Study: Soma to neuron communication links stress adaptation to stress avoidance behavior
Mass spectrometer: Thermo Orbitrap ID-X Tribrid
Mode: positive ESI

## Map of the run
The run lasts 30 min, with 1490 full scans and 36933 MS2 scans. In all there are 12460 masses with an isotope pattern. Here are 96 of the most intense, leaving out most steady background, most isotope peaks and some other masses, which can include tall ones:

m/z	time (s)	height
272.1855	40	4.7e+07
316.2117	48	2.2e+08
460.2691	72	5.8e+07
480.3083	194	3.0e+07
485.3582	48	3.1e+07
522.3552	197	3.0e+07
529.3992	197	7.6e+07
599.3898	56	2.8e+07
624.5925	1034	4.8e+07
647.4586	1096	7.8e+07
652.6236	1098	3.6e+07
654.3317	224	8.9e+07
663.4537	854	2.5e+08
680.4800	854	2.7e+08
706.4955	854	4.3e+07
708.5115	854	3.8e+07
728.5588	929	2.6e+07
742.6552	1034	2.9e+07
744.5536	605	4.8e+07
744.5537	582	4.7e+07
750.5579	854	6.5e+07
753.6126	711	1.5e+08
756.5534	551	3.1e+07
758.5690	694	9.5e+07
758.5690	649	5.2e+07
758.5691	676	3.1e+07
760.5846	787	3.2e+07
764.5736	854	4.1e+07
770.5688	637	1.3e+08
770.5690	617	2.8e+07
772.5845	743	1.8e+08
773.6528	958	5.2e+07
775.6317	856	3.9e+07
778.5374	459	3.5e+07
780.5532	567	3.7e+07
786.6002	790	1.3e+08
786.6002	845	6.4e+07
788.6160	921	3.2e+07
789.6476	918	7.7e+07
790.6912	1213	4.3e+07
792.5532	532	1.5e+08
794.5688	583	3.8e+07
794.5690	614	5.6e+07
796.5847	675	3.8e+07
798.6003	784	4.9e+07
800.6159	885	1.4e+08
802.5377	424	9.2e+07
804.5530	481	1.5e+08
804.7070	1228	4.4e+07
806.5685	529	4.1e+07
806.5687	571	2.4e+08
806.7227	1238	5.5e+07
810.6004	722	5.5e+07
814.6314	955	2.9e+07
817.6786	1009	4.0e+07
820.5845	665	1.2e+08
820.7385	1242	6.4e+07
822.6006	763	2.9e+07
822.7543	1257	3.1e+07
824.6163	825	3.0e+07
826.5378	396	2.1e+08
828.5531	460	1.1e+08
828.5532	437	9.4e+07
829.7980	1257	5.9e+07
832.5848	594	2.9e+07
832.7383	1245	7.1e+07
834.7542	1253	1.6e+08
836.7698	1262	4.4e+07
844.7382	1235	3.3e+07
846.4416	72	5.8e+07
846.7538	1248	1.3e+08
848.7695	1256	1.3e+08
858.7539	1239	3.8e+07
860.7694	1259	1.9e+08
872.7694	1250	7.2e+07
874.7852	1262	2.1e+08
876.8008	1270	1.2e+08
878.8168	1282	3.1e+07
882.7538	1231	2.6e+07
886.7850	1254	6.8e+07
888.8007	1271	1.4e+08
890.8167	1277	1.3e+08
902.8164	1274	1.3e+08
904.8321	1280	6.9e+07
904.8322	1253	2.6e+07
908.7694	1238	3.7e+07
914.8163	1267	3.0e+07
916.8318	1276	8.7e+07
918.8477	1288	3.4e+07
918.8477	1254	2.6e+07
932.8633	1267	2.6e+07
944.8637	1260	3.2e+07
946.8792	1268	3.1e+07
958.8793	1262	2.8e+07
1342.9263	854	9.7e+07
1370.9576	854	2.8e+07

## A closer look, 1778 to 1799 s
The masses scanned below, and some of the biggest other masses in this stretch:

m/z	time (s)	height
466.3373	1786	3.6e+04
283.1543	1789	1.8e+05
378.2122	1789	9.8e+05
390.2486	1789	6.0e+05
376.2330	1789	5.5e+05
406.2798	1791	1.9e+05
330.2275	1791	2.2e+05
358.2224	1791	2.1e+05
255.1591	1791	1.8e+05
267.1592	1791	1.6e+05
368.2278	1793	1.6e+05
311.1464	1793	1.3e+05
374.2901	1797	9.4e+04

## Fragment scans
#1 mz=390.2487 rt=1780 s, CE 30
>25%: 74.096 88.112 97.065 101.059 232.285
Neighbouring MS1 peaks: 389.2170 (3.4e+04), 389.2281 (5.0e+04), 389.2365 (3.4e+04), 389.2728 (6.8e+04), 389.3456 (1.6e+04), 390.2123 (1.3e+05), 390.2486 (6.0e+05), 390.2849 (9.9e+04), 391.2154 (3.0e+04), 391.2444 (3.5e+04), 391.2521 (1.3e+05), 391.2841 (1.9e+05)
Best ion formula, uncertain: C19H36NO7+. A better scan would help confirm this.
Peaks:
101.059 = C5H9O2+
97.065 = C6H9O+
88.112 = C5H14N+
74.096 = C4H12N+

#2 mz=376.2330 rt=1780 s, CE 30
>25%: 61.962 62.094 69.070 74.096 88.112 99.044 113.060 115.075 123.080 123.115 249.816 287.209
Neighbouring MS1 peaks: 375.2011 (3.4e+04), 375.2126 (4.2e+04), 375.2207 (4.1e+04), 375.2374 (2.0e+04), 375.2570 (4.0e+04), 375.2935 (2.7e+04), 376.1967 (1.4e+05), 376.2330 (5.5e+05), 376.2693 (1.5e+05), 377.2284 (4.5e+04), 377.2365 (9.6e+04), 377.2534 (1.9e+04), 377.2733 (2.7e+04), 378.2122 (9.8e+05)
Best ion formula, uncertain: C18H34NO7+. A better scan would help confirm this.
Peaks:
123.080 = C8H11O+
115.075 = C6H11O2+
113.060 = C6H9O2+
99.044 = C5H7O2+
88.112 = C5H14N+
74.096 = C4H12N+
69.070 = C5H9+

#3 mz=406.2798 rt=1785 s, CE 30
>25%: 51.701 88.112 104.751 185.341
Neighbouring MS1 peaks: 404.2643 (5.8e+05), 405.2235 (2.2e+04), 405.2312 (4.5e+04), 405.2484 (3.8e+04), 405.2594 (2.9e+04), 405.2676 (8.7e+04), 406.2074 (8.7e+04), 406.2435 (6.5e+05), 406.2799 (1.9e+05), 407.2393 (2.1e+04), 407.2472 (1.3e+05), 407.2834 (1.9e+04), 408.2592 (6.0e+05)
Best ion formula, uncertain: C20H40NO7+. A better scan would help confirm this. Much of the strong signal is not assigned to this ion. The spectrum may be mixed.

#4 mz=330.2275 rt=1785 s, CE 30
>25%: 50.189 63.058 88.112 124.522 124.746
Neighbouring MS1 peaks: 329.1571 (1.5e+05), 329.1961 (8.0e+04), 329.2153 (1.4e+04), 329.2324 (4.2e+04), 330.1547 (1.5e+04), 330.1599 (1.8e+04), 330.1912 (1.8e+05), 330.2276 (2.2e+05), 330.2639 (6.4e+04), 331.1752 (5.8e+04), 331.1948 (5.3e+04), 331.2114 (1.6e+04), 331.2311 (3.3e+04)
The ion is C17H32NO5+. A better scan would help confirm this. Much of the strong signal is not assigned to this ion. The spectrum may be mixed.

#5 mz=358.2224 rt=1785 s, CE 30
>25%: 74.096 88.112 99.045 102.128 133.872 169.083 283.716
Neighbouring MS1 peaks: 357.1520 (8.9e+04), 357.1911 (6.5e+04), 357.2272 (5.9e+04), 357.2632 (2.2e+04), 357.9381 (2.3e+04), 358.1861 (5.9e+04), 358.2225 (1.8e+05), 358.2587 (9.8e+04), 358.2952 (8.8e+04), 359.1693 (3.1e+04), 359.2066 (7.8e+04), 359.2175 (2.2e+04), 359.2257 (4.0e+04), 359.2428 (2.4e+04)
Best ion formula, uncertain: C18H32NO6+. A better scan would help confirm this. The spectrum may be mixed.
Peaks:
102.128 = C6H16N+
88.112 = C5H14N+
74.096 = C4H12N+

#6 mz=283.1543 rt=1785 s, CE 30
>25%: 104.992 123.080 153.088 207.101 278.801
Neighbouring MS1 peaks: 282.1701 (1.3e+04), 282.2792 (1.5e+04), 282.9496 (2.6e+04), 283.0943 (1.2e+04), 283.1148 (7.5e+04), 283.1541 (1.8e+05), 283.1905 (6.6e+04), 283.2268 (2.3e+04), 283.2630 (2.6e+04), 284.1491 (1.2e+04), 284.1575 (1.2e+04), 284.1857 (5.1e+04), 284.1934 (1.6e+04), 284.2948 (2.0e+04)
Best ion formula, uncertain: C15H23O5+. This ion alone may not settle the call. Much of the strong signal is not assigned to this ion. The spectrum may be mixed.

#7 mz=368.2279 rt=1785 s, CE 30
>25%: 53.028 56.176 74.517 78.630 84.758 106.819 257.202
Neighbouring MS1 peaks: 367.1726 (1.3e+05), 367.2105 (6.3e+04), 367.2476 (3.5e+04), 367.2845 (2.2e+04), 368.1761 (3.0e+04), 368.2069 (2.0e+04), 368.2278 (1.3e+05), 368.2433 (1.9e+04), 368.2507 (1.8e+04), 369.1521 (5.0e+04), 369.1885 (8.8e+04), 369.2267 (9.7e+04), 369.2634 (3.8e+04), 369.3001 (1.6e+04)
The ion is C16H34NO8+. This ion alone may not settle the call. Much of the strong signal is not assigned to this ion.

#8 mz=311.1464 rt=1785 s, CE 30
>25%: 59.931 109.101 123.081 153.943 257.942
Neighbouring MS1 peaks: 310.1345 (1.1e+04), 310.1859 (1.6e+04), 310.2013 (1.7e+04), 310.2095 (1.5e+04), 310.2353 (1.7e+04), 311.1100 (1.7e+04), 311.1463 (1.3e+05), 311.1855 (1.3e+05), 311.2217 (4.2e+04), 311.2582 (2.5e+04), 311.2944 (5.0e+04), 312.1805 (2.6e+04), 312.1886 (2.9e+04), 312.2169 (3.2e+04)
Best ion formula, uncertain: C14H24NaO6+. This ion alone may not settle the call. Much of the strong signal is not assigned to this ion. The spectrum may be mixed.

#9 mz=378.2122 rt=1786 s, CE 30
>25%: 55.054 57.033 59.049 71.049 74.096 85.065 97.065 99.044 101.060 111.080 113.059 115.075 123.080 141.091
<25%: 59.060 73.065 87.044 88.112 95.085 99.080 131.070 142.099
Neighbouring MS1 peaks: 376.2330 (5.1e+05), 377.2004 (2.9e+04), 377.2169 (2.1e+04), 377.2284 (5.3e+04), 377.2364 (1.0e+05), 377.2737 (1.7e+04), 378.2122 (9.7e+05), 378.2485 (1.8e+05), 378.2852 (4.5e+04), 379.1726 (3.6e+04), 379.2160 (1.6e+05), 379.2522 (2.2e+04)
The ion is C17H32NO8+.
Peaks:
141.091 = C8H13O2+
131.070 = C6H11O3+
123.080 = C8H11O+
115.075 = C6H11O2+
113.059 = C6H9O2+
111.080 = C7H11O+
101.060 = C5H9O2+
99.080 = C6H11O+
99.044 = C5H7O2+
97.065 = C6H9O+
95.085 = C7H11+
87.044 = C4H7O2+
85.065 = C5H9O+
73.065 = C4H9O+
71.049 = C4H7O+
59.049 = C3H7O+
57.033 = C3H5O+
55.054 = C4H7+

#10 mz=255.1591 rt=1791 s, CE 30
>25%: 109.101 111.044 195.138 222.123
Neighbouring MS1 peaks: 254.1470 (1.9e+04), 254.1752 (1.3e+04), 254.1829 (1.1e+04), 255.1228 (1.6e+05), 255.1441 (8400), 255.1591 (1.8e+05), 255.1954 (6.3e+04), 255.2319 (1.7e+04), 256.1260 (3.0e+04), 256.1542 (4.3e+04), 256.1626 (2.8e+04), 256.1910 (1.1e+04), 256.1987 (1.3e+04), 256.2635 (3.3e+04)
The ion is C14H23O4+.
Peaks:
195.138 = C12H19O2+ (loss of C2H4O2)
111.044 = C6H7O2+
109.101 = C8H13+

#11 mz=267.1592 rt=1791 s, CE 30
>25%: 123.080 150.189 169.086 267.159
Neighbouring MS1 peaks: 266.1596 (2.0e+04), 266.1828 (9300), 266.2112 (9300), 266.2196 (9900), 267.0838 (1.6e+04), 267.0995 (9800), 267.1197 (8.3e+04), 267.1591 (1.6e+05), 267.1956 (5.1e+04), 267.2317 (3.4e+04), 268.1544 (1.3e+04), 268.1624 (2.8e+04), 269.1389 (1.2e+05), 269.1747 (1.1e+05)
The ion is C15H23O4+.
Peaks:
267.159 = C15H23O4+ (precursor)
169.086 = C9H13O3+ (loss of C6H10O)
123.080 = C8H11O+

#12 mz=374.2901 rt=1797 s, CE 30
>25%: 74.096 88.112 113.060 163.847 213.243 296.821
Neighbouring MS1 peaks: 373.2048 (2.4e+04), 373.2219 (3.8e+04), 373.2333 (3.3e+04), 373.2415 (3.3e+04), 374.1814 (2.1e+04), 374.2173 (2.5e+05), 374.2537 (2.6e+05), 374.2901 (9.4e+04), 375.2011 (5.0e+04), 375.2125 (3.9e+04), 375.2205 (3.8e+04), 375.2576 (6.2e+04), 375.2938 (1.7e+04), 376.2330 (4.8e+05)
The ion is C20H40NO5+.
Peaks:
113.060 = C6H9O2+
88.112 = C5H14N+
74.096 = C4H12N+

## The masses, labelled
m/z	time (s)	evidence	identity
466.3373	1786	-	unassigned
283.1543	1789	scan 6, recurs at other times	tentatively C15H23O5+ (the spectrum may be mixed) (perhaps background, or a peak's tail)
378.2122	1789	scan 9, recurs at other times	C17H32NO8+ (perhaps background, or a peak's tail)
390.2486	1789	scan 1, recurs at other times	tentatively C19H36NO7+ (perhaps background, or a peak's tail)
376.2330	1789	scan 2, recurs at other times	tentatively C18H34NO7+ (perhaps background, or a peak's tail)
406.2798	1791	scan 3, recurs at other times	tentatively C20H40NO7+ (the spectrum may be mixed) (perhaps background, or a peak's tail)
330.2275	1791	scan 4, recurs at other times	probably C17H32NO5+ (the spectrum may be mixed) (perhaps background, or a peak's tail)
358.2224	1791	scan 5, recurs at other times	tentatively C18H32NO6+ (the spectrum may be mixed) (perhaps background, or a peak's tail)
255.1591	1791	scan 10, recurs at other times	C14H23O4+ (perhaps background, or a peak's tail)
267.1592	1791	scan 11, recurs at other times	C15H23O4+ (perhaps background, or a peak's tail)
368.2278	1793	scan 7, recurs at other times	probably C16H34NO8+ (the spectrum may be mixed) (perhaps background, or a peak's tail)
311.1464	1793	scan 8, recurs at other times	tentatively C14H24NaO6+ (the spectrum may be mixed) (perhaps background, or a peak's tail)
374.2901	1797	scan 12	C20H40NO5+